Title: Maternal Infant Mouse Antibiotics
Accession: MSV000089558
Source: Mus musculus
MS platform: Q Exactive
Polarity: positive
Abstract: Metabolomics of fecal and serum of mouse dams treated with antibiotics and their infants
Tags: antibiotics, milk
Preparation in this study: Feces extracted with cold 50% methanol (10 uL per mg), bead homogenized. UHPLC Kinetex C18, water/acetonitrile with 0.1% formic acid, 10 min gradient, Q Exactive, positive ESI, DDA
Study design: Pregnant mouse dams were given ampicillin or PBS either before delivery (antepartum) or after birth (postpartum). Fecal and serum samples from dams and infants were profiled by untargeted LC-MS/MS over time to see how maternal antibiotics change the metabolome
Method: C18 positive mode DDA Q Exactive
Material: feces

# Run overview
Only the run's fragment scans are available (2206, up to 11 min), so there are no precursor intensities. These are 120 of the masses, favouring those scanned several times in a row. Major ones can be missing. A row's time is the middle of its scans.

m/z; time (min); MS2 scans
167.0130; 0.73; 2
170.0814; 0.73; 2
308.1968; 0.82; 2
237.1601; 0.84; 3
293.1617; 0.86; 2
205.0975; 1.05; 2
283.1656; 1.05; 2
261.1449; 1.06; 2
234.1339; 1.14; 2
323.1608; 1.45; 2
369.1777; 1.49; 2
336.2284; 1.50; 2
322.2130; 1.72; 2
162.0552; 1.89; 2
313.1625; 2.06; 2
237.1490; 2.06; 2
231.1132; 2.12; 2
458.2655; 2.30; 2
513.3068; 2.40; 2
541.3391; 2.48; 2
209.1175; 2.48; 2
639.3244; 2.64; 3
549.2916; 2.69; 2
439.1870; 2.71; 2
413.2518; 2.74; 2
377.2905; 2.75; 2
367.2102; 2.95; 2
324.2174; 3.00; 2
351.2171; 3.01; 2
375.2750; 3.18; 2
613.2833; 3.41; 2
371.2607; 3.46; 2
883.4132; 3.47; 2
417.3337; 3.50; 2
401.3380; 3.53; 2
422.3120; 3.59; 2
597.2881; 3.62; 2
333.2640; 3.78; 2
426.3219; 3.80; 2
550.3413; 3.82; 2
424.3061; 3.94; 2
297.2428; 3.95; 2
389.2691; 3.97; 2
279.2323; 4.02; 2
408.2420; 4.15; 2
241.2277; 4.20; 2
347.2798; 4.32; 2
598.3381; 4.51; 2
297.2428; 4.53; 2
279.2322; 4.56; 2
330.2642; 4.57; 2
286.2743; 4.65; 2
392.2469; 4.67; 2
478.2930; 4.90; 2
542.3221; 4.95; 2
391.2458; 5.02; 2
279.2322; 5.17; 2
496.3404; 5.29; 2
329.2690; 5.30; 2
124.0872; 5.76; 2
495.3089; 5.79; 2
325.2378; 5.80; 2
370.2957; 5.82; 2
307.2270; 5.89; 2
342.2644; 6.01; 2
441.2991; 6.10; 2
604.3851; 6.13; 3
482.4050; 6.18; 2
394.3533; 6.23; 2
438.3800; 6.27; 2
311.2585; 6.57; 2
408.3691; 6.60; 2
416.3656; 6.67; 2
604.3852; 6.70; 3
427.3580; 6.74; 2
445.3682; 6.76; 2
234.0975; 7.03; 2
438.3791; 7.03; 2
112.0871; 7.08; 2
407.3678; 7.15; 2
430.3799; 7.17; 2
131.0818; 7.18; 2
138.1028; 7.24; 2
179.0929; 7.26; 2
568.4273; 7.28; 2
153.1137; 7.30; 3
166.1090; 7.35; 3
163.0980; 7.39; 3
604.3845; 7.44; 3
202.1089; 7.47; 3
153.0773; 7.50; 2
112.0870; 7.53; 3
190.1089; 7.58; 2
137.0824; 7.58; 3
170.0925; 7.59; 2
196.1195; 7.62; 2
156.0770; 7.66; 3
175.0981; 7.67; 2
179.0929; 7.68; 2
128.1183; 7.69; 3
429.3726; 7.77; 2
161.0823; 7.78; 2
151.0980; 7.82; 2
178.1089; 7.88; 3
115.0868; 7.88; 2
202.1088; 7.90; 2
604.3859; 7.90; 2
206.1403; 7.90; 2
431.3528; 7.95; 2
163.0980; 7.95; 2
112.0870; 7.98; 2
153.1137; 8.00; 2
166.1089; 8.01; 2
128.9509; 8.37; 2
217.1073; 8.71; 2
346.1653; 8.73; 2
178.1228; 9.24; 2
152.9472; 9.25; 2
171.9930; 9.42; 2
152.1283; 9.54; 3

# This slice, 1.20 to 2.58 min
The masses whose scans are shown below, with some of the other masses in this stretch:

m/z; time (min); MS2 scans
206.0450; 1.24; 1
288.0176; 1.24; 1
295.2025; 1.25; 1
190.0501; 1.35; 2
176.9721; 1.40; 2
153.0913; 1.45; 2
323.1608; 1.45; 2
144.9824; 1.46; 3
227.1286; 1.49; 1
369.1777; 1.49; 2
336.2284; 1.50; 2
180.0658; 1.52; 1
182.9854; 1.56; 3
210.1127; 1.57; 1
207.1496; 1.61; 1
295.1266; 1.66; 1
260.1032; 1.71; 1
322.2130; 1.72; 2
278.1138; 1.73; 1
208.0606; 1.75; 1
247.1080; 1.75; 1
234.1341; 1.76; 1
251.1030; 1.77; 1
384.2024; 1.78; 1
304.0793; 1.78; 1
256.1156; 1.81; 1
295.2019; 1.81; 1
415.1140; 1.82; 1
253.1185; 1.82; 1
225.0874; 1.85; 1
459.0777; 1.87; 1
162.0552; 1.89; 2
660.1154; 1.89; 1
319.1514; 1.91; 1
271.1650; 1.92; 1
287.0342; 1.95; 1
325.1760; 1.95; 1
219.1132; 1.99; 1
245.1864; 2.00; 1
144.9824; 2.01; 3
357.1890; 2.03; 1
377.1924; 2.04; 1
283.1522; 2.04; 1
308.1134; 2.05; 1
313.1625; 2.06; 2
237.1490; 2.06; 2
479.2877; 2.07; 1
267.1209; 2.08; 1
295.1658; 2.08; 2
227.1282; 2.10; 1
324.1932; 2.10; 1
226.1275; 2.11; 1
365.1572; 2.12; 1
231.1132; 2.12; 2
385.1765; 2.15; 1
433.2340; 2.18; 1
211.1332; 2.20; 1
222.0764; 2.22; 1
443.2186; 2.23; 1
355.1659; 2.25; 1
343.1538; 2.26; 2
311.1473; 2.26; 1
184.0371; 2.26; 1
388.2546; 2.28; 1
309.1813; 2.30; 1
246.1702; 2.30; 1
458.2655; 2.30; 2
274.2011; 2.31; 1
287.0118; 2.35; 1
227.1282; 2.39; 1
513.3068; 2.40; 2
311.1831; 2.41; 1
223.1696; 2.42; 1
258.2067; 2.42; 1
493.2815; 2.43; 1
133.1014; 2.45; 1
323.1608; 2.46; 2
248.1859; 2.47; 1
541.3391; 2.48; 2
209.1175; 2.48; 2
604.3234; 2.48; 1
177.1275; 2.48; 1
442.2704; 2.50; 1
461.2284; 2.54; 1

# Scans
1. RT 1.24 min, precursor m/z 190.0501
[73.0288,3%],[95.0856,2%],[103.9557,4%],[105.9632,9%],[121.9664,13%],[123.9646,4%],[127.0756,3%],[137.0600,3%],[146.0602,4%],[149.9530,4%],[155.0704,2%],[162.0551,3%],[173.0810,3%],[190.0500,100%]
Composition C10H8NO3+; not identified further. A better scan would help confirm this.

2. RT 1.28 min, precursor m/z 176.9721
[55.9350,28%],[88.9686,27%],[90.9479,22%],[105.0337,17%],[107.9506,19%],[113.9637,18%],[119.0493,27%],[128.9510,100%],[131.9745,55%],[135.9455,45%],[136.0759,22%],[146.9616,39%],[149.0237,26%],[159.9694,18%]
Reads as inorganic or metal-containing ion. Confidence 0.80.

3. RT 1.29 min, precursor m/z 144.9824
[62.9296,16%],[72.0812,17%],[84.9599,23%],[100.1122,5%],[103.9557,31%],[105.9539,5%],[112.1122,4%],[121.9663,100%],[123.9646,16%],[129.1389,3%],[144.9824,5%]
Reads as inorganic or metal-containing ion. Confidence 0.80.

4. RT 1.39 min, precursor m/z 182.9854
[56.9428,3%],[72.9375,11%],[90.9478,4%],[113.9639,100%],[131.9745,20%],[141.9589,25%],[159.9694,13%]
Reads as inorganic or metal-containing ion. Confidence 0.80.

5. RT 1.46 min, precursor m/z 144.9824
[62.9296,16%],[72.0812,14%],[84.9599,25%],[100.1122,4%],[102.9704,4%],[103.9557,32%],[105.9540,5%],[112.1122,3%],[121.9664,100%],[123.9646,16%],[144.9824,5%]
Reads as inorganic or metal-containing ion. Confidence 0.80.

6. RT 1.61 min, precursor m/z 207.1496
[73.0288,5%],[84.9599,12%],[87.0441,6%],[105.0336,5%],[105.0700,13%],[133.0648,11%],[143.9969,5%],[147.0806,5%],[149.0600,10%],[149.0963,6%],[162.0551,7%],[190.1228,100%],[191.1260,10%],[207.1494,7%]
Composition C12H19N2O+; not identified further. Confidence 0.99.
Peak assignments:
- 105.0336 C7H5O+
- 105.0700 C8H9+
- 133.0648 C9H9O+
- 147.0806 C10H11O+
- 149.0963 C10H13O+
- 190.1228 C12H16NO+
- 207.1494 C12H19N2O+ precursor

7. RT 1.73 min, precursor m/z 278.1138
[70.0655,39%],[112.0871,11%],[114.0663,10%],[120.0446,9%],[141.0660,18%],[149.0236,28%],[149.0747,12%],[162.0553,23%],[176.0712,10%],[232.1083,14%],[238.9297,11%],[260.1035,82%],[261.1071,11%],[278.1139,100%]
Composition C13H16N3O4+; not identified further. Confidence 0.94.
Peak assignments:
- 70.0655 C4H8N+
- 112.0871 C5H10N3+
- 114.0663 C4H8N3O+
- 120.0446 C7H6NO+
- 141.0660 C6H9N2O2+
- 149.0236 C8H5O3+
- 162.0553 C9H8NO2+
- 176.0712 C10H10NO2+
- 232.1083 C12H14N3O2+
- 260.1035 C13H14N3O3+
- 278.1139 C13H16N3O4+ precursor

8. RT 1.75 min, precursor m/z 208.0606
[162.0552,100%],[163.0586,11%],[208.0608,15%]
Composition C10H10NO4+; not identified further. Confidence 0.99.
Peak assignments:
- 162.0552 C9H8NO2+
- 208.0608 C10H10NO4+ precursor

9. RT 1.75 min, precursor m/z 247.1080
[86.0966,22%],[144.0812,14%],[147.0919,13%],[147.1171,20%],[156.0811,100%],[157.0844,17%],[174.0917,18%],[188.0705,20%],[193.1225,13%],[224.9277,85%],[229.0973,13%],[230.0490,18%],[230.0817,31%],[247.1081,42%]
Composition C13H15N2O3+; not identified further. Confidence 0.91.
Peak assignments:
- 144.0812 C10H10N+
- 147.0919 C9H11N2+
- 147.1171 C11H15+
- 156.0811 C11H10N+
- 174.0917 C11H12NO+
- 188.0705 C11H10NO2+
- 229.0973 C13H13N2O2+
- 230.0817 C13H12NO3+
- 247.1081 C13H15N2O3+ precursor

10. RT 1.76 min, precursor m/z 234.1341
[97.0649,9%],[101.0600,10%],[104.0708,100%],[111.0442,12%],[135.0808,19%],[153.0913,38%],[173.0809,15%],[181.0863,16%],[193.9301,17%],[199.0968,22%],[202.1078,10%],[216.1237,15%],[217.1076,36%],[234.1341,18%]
Ion C10H20NO5+, likely [M+H]+ of C10H19NO5; structure open. Confidence 0.97.
Peak assignments:
- 97.0649 C6H9O+
- 101.0600 C5H9O2+
- 104.0708 C4H10NO2+
- 111.0442 C6H7O2+
- 135.0808 C9H11O+
- 153.0913 C9H13O2+
- 173.0809 C8H13O4+
- 181.0863 C10H13O3+
- 199.0968 C10H15O4+
- 202.1078 C9H16NO4+
- 216.1237 C10H18NO4+
- 217.1076 C10H17O5+
- 234.1341 C10H20NO5+ precursor
Candidates for C10H19NO5 [M+H]+, with the chance of each:
- Methyl pantothenate, COC(=O)CCNC(=O)C(O)C(C)(C)CO 49%
- something else 51%

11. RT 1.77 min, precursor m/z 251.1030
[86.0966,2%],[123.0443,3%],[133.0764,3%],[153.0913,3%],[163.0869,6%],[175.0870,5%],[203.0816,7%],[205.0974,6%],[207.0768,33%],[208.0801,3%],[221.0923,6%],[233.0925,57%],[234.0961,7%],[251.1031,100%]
Composition C12H15N2O4+; not identified further. Confidence 0.96.
Peak assignments:
- 123.0443 C7H7O2+
- 133.0764 C8H9N2+
- 153.0913 C9H13O2+
- 163.0869 C9H11N2O+
- 175.0870 C10H11N2O+
- 203.0816 C11H11N2O2+
- 205.0974 C11H13N2O2+
- 207.0768 C10H11N2O3+
- 221.0923 C11H13N2O3+
- 233.0925 C12H13N2O3+
- 251.1031 C12H15N2O4+ precursor

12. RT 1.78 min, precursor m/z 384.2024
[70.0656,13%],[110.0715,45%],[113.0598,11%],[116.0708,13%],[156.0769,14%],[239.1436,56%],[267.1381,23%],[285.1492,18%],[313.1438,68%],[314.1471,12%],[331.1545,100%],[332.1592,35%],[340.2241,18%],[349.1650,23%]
Composition C19H30NO7+; not identified further. Confidence 0.91.
Peak assignments:
- 113.0598 C6H9O2+
- 239.1436 C17H19O+
- 267.1381 C18H19O2+
- 285.1492 C18H21O3+
- 313.1438 C19H21O4+
- 331.1545 C19H23O5+
- 349.1650 C19H25O6+

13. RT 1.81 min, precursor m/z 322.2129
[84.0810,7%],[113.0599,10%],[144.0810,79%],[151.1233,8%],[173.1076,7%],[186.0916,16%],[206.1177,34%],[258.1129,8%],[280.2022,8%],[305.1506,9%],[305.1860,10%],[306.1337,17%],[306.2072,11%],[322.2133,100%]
Ion formula probably C17H28N3O3+. Confidence 0.70.
Peak assignments:
- 84.0810 C5H10N+
- 113.0599 C6H9O2+
- 144.0810 C10H10N+
- 151.1233 C9H15N2+
- 173.1076 C11H13N2+
- 206.1177 C12H16NO2+
- 280.2022 C15H26N3O2+
- 305.1860 C17H25N2O3+
- 322.2133 C17H28N3O3+ precursor

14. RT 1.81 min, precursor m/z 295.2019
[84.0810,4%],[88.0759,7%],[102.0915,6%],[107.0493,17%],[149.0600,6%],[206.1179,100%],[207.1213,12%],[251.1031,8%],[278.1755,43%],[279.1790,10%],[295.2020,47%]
Composition C16H27N2O3+; not identified further. Confidence 0.99.
Peak assignments:
- 84.0810 C5H10N+
- 88.0759 C4H10NO+
- 102.0915 C5H12NO+
- 107.0493 C7H7O+
- 149.0600 C9H9O2+
- 206.1179 C12H16NO2+
- 278.1755 C16H24NO3+
- 295.2020 C16H27N2O3+ precursor

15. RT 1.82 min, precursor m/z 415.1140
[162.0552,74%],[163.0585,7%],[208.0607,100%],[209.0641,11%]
Composition C20H19N2O8+; not identified further. Confidence 0.98.
Peak assignments:
- 162.0552 C9H8NO2+
- 208.0607 C10H10NO4+

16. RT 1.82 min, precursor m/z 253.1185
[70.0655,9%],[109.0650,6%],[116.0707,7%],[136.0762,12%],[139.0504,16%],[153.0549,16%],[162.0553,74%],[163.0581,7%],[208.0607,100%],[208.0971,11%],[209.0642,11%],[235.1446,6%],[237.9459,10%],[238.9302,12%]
Composition C12H17N2O4+; not identified further. Confidence 0.98.
Peak assignments:
- 70.0655 C4H8N+
- 109.0650 C7H9O+
- 116.0707 C5H10NO2+
- 136.0762 C8H10NO+
- 139.0504 C6H7N2O2+
- 153.0549 C8H9O3+
- 162.0553 C9H8NO2+
- 208.0607 C10H10NO4+
- 208.0971 C11H14NO3+

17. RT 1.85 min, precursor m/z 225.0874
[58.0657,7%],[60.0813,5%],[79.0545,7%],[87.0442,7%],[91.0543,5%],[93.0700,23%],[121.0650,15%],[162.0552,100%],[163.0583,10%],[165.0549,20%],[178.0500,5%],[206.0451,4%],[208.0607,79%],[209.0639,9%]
Ion C10H13N2O4+, likely [M+NH4]+ of C10H9NO4; structure open. Confidence 0.93.
Peak assignments:
- 58.0657 C3H8N+
- 79.0545 C6H7+
- 87.0442 C4H7O2+
- 91.0543 C7H7+
- 93.0700 C7H9+
- 121.0650 C8H9O+
- 162.0552 C9H8NO2+
- 165.0549 C9H9O3+
- 178.0500 C9H8NO3+
- 208.0607 C10H10NO4+

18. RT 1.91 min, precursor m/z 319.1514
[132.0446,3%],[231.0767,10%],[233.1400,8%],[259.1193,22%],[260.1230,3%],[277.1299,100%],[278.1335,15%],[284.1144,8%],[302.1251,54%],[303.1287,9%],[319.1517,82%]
Ion formula probably C14H19N6O3+. Confidence 0.77.
Peak assignments:
- 231.0767 C12H11N2O3+
- 233.1400 C12H17N4O+
- 259.1193 C13H15N4O2+
- 277.1299 C13H17N4O3+
- 284.1144 C14H14N5O2+
- 302.1251 C14H16N5O3+
- 319.1517 C14H19N6O3+ precursor

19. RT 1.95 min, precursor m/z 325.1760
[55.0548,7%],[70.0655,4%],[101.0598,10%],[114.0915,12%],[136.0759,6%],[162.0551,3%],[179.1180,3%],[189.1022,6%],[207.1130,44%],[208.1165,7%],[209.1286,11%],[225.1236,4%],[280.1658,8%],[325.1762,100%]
Formula only (level 4): C16H24N2O5, [M+H]+.
Peak assignments:
- 55.0548 C4H7+
- 70.0655 C4H8N+
- 101.0598 C5H9O2+
- 114.0915 C6H12NO+
- 136.0759 C8H10NO+
- 162.0551 C9H8NO2+
- 179.1180 C10H15N2O+
- 189.1022 C11H13N2O+
- 207.1130 C11H15N2O2+
- 209.1286 C11H17N2O2+
- 225.1236 C11H17N2O3+
- 325.1762 C16H25N2O5+ precursor

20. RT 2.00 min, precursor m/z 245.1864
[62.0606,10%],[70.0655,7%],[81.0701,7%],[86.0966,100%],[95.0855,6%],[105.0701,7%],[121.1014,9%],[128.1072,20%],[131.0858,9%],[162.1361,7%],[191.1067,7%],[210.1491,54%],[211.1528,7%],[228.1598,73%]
Ion C12H25N2O3+, likely [M+NH4]+ of C12H21NO3; structure open. Confidence 0.82.
Peak assignments:
- 62.0606 C2H8NO+
- 70.0655 C4H8N+
- 81.0701 C6H9+
- 86.0966 C5H12N+
- 95.0855 C7H11+
- 105.0701 C8H9+
- 128.1072 C7H14NO+
- 131.0858 C10H11+
- 210.1491 C12H20NO2+
- 228.1598 C12H22NO3+

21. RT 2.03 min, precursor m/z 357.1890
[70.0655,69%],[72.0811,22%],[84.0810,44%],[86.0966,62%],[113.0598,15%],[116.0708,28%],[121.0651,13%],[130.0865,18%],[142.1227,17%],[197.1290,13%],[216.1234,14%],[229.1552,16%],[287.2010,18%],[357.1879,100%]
Small ions: 142.1227 C8H16NO+, 130.0865 C6H12NO2+, 121.0651 C8H9O+, 116.0708 C5H10NO2+, 113.0598 C6H9O2+, 86.0966 C5H12N+, 84.0810 C5H10N+, 72.0811 C4H10N+, 70.0655 C4H8N+. Often a marker: 86.0966 (leucine or isoleucine immonium), 84.0810 (lysine or pipecolate immonium), 70.0655 (proline immonium); isomers are possible.

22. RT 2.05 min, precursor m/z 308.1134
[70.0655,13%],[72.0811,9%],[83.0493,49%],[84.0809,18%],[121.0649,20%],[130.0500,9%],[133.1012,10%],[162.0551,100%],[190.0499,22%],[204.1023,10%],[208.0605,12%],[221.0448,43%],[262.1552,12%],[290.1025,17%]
Ion C15H18NO6+, likely [M+H]+ of C15H17NO6; structure open. Confidence 0.92.
Peak assignments:
- 70.0655 C4H8N+
- 72.0811 C4H10N+
- 83.0493 C5H7O+
- 84.0809 C5H10N+
- 121.0649 C8H9O+
- 130.0500 C5H8NO3+
- 133.1012 C10H13+
- 162.0551 C9H8NO2+
- 190.0499 C10H8NO3+
- 204.1023 C12H14NO2+
- 208.0605 C10H10NO4+
- 221.0448 C11H9O5+
- 290.1025 C15H16NO5+

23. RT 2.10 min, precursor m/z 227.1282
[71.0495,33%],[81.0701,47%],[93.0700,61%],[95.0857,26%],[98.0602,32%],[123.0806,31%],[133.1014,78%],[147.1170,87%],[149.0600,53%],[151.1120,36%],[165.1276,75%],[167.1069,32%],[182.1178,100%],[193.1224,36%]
Ion C12H19O4+, likely [M+H]+ of C12H18O4; structure open. Confidence 0.80.
Peak assignments:
- 71.0495 C4H7O+
- 81.0701 C6H9+
- 93.0700 C7H9+
- 95.0857 C7H11+
- 123.0806 C8H11O+
- 133.1014 C10H13+
- 147.1170 C11H15+
- 149.0600 C9H9O2+
- 151.1120 C10H15O+
- 165.1276 C11H17O+
- 167.1069 C10H15O2+

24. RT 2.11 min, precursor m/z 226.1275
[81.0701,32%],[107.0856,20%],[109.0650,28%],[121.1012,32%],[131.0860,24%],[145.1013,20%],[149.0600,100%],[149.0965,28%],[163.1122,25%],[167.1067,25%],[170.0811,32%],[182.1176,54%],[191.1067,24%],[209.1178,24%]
Small ions: 163.1122 C11H15O+, 149.0965 C10H13O+, 109.0650 C7H9O+, 107.0856 C8H11+, 81.0701 C6H9+.

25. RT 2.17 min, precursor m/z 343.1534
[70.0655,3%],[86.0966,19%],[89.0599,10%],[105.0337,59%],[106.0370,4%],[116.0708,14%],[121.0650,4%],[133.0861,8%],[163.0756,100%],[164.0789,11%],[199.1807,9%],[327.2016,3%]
Small ions: 133.0861 C6H13O3+, 116.0708 C5H10NO2+, 89.0599 C4H9O2+, 86.0966 C5H12N+. Often a marker: 86.0966 (leucine or isoleucine immonium); isomers are possible.

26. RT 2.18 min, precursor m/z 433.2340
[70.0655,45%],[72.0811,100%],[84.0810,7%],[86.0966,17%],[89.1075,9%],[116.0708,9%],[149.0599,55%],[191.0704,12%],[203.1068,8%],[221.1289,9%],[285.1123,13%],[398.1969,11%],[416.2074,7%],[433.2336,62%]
Composition C23H33N2O6+; not identified further. Confidence 0.99.
Peak assignments:
- 70.0655 C4H8N+
- 72.0811 C4H10N+
- 84.0810 C5H10N+
- 86.0966 C5H12N+
- 89.1075 C4H13N2+
- 116.0708 C5H10NO2+
- 149.0599 C9H9O2+
- 191.0704 C11H11O3+
- 203.1068 C13H15O2+
- 221.1289 C12H17N2O2+
- 285.1123 C17H17O4+
- 398.1969 C23H28NO5+
- 416.2074 C23H30NO6+
- 433.2336 C23H33N2O6+ precursor

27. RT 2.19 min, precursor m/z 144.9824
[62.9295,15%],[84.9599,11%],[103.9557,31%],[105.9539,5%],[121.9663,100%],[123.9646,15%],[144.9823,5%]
Reads as inorganic or metal-containing ion. Confidence 0.80.

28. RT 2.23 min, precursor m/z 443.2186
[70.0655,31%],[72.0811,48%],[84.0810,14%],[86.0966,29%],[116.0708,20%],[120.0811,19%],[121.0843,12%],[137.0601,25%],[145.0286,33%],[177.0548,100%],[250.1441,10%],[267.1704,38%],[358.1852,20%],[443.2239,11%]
Composition C24H31N2O6+; not identified further. Confidence 0.98. Class: Cinnamic acids and derivatives.
Peak assignments:
- 70.0655 C4H8N+
- 72.0811 C4H10N+
- 84.0810 C5H10N+
- 86.0966 C5H12N+
- 116.0708 C5H10NO2+
- 120.0811 C8H10N+
- 137.0601 C8H9O2+
- 145.0286 C9H5O2+
- 177.0548 C10H9O3+
- 250.1441 C14H20NO3+
- 267.1704 C14H23N2O3+

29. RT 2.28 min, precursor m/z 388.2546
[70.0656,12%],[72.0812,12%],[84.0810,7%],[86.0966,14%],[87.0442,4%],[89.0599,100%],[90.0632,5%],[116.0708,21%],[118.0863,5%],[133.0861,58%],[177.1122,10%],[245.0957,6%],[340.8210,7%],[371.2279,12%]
Composition C16H38NO9+; not identified further. Confidence 0.99. Class: Organooxygen compounds.
Peak assignments:
- 89.0599 C4H9O2+
- 133.0861 C6H13O3+
- 177.1122 C8H17O4+
- 371.2279 C16H35O9+

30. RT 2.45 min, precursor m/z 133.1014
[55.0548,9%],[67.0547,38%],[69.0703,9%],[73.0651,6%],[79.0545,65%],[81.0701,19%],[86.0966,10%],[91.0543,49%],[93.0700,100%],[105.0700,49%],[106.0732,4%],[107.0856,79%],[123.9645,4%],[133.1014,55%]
Composition C10H13+; not identified further. Confidence 1.00.
Peak assignments:
- 55.0548 C4H7+
- 67.0547 C5H7+
- 69.0703 C5H9+
- 79.0545 C6H7+
- 81.0701 C6H9+
- 91.0543 C7H7+
- 93.0700 C7H9+
- 105.0700 C8H9+
- 107.0856 C8H11+
- 133.1014 C10H13+ precursor

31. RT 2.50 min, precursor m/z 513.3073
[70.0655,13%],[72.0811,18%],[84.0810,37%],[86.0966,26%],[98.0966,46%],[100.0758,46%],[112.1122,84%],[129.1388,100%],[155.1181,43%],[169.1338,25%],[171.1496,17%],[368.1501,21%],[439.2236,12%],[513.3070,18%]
Composition C28H41N4O5+; not identified further. Another ion of the same compound would help confirm this. Confidence 0.92.
Peak assignments:
- 70.0655 C4H8N+
- 72.0811 C4H10N+
- 84.0810 C5H10N+
- 86.0966 C5H12N+
- 98.0966 C6H12N+
- 100.0758 C5H10NO+
- 112.1122 C7H14N+
- 129.1388 C7H17N2+
- 155.1181 C8H15N2O+
- 169.1338 C9H17N2O+
- 171.1496 C9H19N2O+
- 368.1501 C21H22NO5+
- 439.2236 C25H31N2O5+
- 513.3070 C28H41N4O5+ precursor

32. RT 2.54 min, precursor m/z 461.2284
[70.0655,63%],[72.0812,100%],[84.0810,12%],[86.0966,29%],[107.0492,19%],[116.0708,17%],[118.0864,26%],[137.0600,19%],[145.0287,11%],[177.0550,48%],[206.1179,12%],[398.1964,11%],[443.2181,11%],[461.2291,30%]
Composition C24H33N2O7+; not identified further. Another ion of the same compound would help confirm this. Confidence 0.94.
Peak assignments:
- 70.0655 C4H8N+
- 72.0812 C4H10N+
- 84.0810 C5H10N+
- 86.0966 C5H12N+
- 107.0492 C7H7O+
- 116.0708 C5H10NO2+
- 118.0864 C5H12NO2+
- 137.0600 C8H9O2+
- 145.0287 C9H5O2+
- 177.0550 C10H9O3+
- 206.1179 C12H16NO2+
- 398.1964 C23H28NO5+
- 443.2181 C24H31N2O6+
- 461.2291 C24H33N2O7+ precursor

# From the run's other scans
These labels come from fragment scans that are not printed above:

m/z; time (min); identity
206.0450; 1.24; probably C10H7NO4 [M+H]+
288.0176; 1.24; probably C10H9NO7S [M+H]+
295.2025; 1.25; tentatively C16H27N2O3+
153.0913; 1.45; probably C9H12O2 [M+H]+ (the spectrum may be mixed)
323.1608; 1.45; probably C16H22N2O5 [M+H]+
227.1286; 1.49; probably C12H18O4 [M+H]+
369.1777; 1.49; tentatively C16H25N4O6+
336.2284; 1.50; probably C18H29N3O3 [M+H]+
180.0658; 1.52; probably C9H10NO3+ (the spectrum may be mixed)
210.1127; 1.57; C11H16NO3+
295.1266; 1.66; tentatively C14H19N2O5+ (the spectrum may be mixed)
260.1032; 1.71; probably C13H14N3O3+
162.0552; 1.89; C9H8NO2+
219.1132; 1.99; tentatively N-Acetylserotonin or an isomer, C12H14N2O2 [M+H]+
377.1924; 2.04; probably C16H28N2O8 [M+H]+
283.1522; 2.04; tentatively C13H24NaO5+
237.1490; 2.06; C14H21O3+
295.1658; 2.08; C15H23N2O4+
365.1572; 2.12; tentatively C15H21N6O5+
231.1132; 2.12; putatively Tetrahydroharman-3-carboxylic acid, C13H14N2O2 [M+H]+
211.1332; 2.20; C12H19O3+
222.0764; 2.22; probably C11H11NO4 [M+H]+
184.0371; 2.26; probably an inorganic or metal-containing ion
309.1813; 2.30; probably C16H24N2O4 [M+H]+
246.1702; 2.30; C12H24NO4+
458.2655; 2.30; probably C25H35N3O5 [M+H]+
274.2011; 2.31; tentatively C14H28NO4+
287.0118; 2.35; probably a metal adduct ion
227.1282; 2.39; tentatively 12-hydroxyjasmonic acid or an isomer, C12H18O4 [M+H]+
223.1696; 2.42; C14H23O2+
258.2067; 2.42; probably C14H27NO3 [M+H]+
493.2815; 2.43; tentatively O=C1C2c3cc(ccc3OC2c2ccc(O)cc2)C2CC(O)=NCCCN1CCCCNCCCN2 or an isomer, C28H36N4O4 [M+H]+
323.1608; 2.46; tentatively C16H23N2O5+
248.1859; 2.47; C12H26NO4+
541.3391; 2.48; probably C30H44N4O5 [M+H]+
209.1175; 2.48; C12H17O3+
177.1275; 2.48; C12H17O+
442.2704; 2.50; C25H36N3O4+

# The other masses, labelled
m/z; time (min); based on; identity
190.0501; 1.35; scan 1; probably C10H8NO3+
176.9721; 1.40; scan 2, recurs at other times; probably an inorganic or metal-containing ion (perhaps background, or a peak's tail)
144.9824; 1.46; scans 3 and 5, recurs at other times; probably an inorganic or metal-containing ion (perhaps background, or a peak's tail)
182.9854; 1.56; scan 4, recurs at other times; probably an inorganic or metal-containing ion (perhaps background, or a peak's tail)
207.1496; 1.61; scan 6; C12H19N2O+
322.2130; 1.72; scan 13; tentatively C17H28N3O3+
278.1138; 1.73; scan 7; C13H16N3O4+
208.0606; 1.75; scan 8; C10H10NO4+
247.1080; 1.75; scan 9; C13H15N2O3+
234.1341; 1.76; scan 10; probably C10H19NO5 [M+H]+
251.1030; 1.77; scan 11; C12H15N2O4+
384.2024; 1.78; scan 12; C19H30NO7+
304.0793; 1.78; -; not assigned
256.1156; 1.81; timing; probably [M+Na]+ of the molecule that gives 234.1341 (C10H19NO5)
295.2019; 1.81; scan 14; C16H27N2O3+
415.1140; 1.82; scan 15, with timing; probably [2M+H]+ of the molecule that gives 225.0874 (C10H9NO4)
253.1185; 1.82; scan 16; C12H17N2O4+
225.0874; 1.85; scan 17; probably C10H9NO4 [M+NH4]+
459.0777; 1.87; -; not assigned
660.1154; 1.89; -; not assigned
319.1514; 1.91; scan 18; tentatively C14H19N6O3+
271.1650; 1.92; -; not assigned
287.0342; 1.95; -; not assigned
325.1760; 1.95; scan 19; probably C16H24N2O5 [M+H]+
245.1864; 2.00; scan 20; probably C12H21NO3 [M+NH4]+
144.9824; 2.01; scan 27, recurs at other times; probably an inorganic or metal-containing ion (perhaps background, or a peak's tail)
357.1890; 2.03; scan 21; not assigned
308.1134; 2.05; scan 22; probably C15H17NO6 [M+H]+
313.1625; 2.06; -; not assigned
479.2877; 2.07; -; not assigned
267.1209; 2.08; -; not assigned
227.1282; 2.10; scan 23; probably C12H18O4 [M+H]+
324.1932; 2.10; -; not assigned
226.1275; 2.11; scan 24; not assigned
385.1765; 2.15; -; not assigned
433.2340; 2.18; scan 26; C23H33N2O6+
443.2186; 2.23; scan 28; C24H31N2O6+
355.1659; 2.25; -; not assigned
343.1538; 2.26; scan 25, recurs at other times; not assigned (perhaps background, or a peak's tail)
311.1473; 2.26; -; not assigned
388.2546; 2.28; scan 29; C16H38NO9+
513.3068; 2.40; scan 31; probably C28H41N4O5+
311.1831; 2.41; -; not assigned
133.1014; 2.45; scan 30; C10H13+
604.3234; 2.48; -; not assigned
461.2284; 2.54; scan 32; probably C24H33N2O7+

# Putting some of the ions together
- At 1.76 min, 2 masses probably come from one molecule, C10H19NO5: 234.1341 [M+H]+ and 256.1156 [M+Na]+.
- At 1.85 min, 2 masses probably come from one molecule, C10H9NO4: 225.0874 [M+NH4]+ and 415.1140 [2M+H]+.